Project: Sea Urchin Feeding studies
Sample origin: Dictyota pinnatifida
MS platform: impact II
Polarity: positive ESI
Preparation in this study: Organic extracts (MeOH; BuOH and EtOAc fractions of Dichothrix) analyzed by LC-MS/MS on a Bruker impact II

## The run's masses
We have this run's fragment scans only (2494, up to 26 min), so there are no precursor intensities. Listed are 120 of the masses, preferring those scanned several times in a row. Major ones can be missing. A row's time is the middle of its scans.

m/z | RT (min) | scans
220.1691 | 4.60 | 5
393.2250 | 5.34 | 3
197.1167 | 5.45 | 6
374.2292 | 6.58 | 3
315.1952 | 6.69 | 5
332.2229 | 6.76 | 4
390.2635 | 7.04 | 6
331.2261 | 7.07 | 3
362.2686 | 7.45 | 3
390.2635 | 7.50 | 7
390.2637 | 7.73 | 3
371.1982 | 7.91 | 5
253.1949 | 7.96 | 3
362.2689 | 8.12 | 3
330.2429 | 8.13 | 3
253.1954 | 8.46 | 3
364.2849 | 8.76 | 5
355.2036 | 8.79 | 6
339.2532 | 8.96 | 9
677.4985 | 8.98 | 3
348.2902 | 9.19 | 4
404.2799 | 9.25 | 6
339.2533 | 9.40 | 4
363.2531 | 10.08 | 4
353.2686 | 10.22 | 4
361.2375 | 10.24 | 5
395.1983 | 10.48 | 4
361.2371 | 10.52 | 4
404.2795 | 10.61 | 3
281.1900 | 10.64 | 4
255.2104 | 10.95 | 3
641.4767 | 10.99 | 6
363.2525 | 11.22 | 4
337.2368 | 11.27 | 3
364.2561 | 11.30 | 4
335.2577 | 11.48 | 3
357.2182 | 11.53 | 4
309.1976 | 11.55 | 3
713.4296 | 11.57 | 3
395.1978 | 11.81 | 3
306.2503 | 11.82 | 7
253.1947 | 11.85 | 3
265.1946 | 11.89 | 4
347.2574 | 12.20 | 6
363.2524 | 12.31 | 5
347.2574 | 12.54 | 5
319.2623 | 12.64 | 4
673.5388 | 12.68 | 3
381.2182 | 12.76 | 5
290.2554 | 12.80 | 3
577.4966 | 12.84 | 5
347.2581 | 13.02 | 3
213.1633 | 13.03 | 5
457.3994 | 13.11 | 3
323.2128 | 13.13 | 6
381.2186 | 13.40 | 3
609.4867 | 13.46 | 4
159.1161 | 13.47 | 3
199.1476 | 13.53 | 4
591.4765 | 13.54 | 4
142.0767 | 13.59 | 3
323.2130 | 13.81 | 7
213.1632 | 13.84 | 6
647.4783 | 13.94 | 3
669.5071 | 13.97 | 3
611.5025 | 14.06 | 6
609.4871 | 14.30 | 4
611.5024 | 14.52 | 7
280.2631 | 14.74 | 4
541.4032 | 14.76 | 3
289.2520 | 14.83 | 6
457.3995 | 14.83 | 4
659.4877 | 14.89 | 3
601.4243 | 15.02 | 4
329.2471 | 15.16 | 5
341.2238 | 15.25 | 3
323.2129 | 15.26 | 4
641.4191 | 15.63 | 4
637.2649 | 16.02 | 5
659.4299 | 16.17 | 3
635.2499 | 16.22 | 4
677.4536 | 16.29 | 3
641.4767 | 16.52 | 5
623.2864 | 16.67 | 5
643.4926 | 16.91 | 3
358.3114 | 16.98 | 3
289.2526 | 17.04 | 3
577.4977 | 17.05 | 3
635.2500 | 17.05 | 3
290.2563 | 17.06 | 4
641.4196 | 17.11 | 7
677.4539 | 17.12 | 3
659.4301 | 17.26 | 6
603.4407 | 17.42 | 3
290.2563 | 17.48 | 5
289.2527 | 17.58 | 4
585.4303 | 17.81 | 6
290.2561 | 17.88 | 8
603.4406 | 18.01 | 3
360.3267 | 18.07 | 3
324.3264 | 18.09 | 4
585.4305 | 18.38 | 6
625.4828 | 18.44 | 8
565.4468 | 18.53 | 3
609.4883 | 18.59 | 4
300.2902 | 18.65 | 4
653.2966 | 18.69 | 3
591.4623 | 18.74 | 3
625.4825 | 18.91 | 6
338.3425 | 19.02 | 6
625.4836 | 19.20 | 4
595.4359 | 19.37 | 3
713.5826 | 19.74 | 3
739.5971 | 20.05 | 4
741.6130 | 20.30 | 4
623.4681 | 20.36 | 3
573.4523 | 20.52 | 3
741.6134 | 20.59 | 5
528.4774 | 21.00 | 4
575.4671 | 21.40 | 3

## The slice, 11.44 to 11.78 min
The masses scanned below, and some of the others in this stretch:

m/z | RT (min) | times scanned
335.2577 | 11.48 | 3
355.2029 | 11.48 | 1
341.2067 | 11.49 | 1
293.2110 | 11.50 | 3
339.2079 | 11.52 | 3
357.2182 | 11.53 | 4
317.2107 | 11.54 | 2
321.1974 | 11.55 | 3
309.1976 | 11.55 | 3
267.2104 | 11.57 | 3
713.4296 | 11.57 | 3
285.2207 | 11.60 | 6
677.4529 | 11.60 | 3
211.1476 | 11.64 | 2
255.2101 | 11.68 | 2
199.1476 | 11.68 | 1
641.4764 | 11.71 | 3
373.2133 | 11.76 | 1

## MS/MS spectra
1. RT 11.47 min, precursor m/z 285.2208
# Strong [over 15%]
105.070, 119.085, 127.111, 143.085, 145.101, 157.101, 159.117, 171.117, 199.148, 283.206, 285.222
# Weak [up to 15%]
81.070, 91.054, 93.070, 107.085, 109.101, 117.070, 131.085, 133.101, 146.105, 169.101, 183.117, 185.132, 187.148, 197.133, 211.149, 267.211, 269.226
Ion formula C20H29O+; adduct and structure open. (p = 1.00).
Annotated peaks: 81.070 C6H9+; 91.054 C7H7+; 93.070 C7H9+; 105.070 C8H9+; 107.085 C8H11+; 109.101 C8H13+; 117.070 C9H9+; 119.085 C9H11+; 267.211 C20H27+; 285.222 C20H29O+ (precursor)

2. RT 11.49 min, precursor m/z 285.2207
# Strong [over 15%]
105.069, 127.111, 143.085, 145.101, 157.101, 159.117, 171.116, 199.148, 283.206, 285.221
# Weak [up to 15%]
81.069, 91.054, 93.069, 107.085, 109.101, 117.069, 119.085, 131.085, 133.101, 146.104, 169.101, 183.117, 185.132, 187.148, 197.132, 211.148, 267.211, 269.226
Ion formula C20H29O+; adduct and structure open. (p = 1.00).
Annotated peaks: 81.069 C6H9+; 91.054 C7H7+; 93.069 C7H9+; 105.069 C8H9+; 107.085 C8H11+; 109.101 C8H13+; 117.069 C9H9+; 119.085 C9H11+; 267.211 C20H27+; 285.221 C20H29O+ (precursor)

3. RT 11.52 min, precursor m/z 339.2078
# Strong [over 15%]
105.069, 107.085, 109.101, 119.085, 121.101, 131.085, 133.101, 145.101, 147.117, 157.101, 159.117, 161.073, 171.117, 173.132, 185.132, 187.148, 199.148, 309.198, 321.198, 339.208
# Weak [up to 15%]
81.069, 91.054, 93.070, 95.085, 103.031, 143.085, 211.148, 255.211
Formula candidates: C19H32O3P+, score 0.56; C20H32ClO2+, score 0.12; C21H32KO+, score 0.09. If C19H32O3P+: fragment formulas: 255.211 C19H27+, 119.085 C9H11+, 109.101 C8H13+, 107.085 C8H11+, 105.069 C8H9+, 95.085 C7H11+, 93.070 C7H9+, 91.054 C7H7+, 81.069 C6H9+. Precursor loses H2O to 321.198, CH2O to 309.198.

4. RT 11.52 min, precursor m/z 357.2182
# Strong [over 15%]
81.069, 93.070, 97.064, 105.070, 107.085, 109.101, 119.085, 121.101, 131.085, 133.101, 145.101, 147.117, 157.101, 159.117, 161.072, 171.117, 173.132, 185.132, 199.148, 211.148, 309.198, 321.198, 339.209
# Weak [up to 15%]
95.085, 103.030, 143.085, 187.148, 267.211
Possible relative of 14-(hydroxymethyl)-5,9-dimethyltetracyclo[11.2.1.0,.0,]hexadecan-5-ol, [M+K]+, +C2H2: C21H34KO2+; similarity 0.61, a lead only. Formula candidates: C19H34O4P+, score 0.47. Precursor loses H2O to 339.209, 2 H2O to 321.198. Low-mass fragments fit 119.085 C9H11+, 109.101 C8H13+, 107.085 C8H11+, 105.070 C8H9+, 97.064 C6H9O+, 95.085 C7H11+, 93.070 C7H9+, 81.069 C6H9+.

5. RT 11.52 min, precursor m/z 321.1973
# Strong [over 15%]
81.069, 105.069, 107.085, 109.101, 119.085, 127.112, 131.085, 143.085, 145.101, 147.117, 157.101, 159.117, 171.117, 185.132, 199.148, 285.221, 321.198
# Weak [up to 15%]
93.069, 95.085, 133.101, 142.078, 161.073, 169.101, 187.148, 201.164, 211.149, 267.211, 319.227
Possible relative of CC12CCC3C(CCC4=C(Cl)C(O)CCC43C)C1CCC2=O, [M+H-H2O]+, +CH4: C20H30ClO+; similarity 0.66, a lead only. Formula candidates: C20H30ClO+, score 0.16. Precursor loses HCl to 285.221. Low-mass fragments fit 119.085 C9H11+, 109.101 C8H13+, 107.085 C8H11+, 105.069 C8H9+, 95.085 C7H11+, 93.069 C7H9+, 81.069 C6H9+.

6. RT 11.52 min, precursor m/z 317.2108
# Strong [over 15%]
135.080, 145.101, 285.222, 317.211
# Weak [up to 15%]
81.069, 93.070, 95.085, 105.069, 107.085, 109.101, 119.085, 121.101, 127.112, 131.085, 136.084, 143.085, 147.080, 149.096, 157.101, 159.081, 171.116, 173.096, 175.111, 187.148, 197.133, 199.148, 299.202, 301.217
Ion formula C20H29O3+; adduct and structure open. (p = 1.00).
Annotated peaks: 81.069 C6H9+; 93.070 C7H9+; 95.085 C7H11+; 105.069 C8H9+; 107.085 C8H11+; 109.101 C8H13+; 119.085 C9H11+; 135.080 C9H11O+; 147.080 C10H11O+; 149.096 C10H13O+; 159.081 C11H11O+; 173.096 C12H13O+; 175.111 C12H15O+; 317.211 C20H29O3+ (precursor)

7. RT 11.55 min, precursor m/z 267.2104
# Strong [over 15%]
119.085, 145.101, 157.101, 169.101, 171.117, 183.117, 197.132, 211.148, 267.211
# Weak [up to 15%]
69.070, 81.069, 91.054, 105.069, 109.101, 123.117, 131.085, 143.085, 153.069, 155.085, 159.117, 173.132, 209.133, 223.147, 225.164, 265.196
Ion formula C20H27+; adduct and structure open. (p = 1.00).
Annotated peaks: 69.070 C5H9+; 81.069 C6H9+; 105.069 C8H9+; 109.101 C8H13+; 119.085 C9H11+; 153.069 C12H9+; 155.085 C12H11+; 209.133 C16H17+; 223.147 C17H19+; 225.164 C17H21+; 267.211 C20H27+ (precursor)

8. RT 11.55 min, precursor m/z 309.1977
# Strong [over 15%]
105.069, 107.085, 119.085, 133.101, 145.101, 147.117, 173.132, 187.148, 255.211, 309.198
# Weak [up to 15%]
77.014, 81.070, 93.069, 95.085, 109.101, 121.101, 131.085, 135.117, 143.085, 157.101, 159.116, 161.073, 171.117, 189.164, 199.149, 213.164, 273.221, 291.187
Formula candidates: C18H30O2P+, score 0.19; C19H30ClO+, score 0.13. Precursor loses H2O to 291.187, HCl to 273.221. Low-mass fragments fit 135.117 C10H15+, 119.085 C9H11+, 109.101 C8H13+, 107.085 C8H11+, 105.069 C8H9+, 95.085 C7H11+, 93.069 C7H9+, 81.070 C6H9+.

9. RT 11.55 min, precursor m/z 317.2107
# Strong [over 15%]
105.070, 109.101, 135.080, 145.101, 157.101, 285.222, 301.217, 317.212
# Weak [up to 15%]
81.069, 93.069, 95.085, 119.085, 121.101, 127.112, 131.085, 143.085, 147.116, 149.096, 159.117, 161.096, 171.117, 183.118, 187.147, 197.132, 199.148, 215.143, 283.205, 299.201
Ion formula C20H29O3+; adduct and structure open. (p = 1.00).
Annotated peaks: 81.069 C6H9+; 93.069 C7H9+; 95.085 C7H11+; 105.070 C8H9+; 109.101 C8H13+; 119.085 C9H11+; 135.080 C9H11O+; 149.096 C10H13O+; 161.096 C11H13O+; 215.143 C15H19O+; 299.201 C20H27O2+; 317.212 C20H29O3+ (precursor)

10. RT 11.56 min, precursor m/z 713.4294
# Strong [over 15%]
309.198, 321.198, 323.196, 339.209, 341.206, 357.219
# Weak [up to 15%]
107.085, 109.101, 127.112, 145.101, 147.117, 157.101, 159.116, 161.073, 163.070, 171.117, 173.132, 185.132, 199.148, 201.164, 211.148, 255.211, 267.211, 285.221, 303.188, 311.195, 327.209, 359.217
Low-mass fragments fit 109.101 C8H13+.

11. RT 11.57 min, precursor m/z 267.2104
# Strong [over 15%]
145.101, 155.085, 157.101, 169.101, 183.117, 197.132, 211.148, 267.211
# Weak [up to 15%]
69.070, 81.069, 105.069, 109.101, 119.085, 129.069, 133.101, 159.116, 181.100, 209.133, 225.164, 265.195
Ion formula C20H27+; adduct and structure open. (p = 1.00).
Annotated peaks: 69.070 C5H9+; 81.069 C6H9+; 105.069 C8H9+; 109.101 C8H13+; 119.085 C9H11+; 129.069 C10H9+; 155.085 C12H11+; 181.100 C14H13+; 209.133 C16H17+; 225.164 C17H21+; 267.211 C20H27+ (precursor)

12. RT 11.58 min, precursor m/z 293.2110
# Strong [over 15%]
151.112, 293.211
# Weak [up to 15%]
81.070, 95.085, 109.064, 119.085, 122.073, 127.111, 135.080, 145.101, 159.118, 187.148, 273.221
Ion formula C18H29O3+; adduct and structure open. (p = 0.98).
Annotated peaks: 81.070 C6H9+; 95.085 C7H11+; 109.064 C7H9O+; 119.085 C9H11+; 135.080 C9H11O+; 151.112 C10H15O+; 293.211 C18H29O3+ (precursor)

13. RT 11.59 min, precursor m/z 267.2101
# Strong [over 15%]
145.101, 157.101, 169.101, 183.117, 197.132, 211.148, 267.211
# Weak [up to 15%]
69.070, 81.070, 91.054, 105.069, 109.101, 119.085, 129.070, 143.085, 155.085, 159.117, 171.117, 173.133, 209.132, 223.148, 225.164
Ion formula C20H27+; adduct and structure open. (p = 1.00).
Annotated peaks: 69.070 C5H9+; 81.070 C6H9+; 91.054 C7H7+; 105.069 C8H9+; 109.101 C8H13+; 119.085 C9H11+; 129.070 C10H9+; 155.085 C12H11+; 209.132 C16H17+; 223.148 C17H19+; 225.164 C17H21+; 267.211 C20H27+ (precursor)

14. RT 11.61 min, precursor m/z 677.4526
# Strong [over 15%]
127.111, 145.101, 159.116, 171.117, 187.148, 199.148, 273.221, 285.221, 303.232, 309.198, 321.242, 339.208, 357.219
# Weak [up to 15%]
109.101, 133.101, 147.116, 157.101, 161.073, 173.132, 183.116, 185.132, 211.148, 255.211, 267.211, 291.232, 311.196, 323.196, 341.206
Formula candidates: C39H66O7P+, score 0.59. The first would be C39H65O7P as [M+H]+. If C39H66O7P+: fragments: 341.206 C15H34O6P+, 321.242 C20H33O3+, 303.232 C20H31O2+, 291.232 C19H31O2+, 285.221 C20H29O+, 273.221 C19H29O+, 267.211 C20H27+, 255.211 C19H27+, 109.101 C8H13+.

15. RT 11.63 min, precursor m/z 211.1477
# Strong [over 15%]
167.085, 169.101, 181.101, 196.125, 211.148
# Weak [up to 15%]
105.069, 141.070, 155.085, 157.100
Ion formula C16H19+; adduct and structure open. (p = 0.97).
Annotated peaks: 105.069 C8H9+; 141.070 C11H9+; 155.085 C12H11+; 167.085 C13H11+; 181.101 C14H13+; 196.125 C15H16+•

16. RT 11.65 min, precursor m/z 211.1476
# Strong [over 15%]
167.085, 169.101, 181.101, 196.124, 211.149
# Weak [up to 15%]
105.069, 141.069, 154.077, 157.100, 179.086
Ion formula C16H19+; adduct and structure open. (p = 0.97).
Annotated peaks: 105.069 C8H9+; 141.069 C11H9+; 154.077 C12H10+•; 167.085 C13H11+; 181.101 C14H13+; 196.124 C15H16+•

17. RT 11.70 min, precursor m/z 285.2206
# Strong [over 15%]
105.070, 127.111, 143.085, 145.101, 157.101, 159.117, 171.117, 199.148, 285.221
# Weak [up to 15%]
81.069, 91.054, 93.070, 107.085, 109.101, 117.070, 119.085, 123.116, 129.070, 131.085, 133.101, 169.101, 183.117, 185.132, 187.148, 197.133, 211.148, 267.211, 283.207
Ion formula C20H29O+; adduct and structure open. (p = 1.00).
Annotated peaks: 81.069 C6H9+; 91.054 C7H7+; 93.070 C7H9+; 105.070 C8H9+; 107.085 C8H11+; 109.101 C8H13+; 117.070 C9H9+; 119.085 C9H11+; 123.116 C9H15+; 129.070 C10H9+; 267.211 C20H27+; 285.221 C20H29O+ (precursor)

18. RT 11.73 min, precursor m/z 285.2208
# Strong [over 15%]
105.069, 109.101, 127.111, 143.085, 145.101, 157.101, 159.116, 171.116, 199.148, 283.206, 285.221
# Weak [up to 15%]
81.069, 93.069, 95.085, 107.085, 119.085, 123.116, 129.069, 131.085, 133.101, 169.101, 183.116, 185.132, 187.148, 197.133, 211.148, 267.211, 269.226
Ion formula C20H29O+; adduct and structure open. (p = 1.00).
Annotated peaks: 81.069 C6H9+; 93.069 C7H9+; 95.085 C7H11+; 105.069 C8H9+; 107.085 C8H11+; 109.101 C8H13+; 119.085 C9H11+; 123.116 C9H15+; 129.069 C10H9+; 267.211 C20H27+; 285.221 C20H29O+ (precursor)

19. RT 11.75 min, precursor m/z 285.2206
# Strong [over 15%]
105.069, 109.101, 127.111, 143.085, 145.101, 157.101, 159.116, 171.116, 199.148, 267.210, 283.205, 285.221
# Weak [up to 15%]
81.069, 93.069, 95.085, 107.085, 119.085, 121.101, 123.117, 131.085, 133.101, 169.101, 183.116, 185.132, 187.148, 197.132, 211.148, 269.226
Ion formula C20H29O+; adduct and structure open. (p = 1.00).
Annotated peaks: 81.069 C6H9+; 93.069 C7H9+; 95.085 C7H11+; 105.069 C8H9+; 107.085 C8H11+; 109.101 C8H13+; 119.085 C9H11+; 123.117 C9H15+; 267.210 C20H27+; 285.221 C20H29O+ (precursor)

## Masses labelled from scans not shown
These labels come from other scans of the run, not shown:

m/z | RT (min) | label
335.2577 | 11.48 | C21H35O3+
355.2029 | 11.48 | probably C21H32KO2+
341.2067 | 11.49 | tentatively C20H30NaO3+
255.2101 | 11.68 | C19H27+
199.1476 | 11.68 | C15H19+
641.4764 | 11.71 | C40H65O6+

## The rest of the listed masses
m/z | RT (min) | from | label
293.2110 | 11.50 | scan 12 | C18H29O3+
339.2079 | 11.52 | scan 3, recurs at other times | not assigned (perhaps background, or a peak's tail)
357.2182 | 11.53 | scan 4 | not assigned
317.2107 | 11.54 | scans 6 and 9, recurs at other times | C20H29O3+ (perhaps background, or a peak's tail)
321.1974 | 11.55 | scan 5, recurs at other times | not assigned (perhaps background, or a peak's tail)
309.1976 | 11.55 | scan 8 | not assigned
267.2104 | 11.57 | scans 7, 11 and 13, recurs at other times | C20H27+ (perhaps background, or a peak's tail)
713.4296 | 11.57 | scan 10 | not assigned
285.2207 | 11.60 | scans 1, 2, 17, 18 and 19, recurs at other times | C20H29O+ (perhaps background, or a peak's tail)
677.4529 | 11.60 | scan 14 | not assigned
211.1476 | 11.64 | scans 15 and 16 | C16H19+
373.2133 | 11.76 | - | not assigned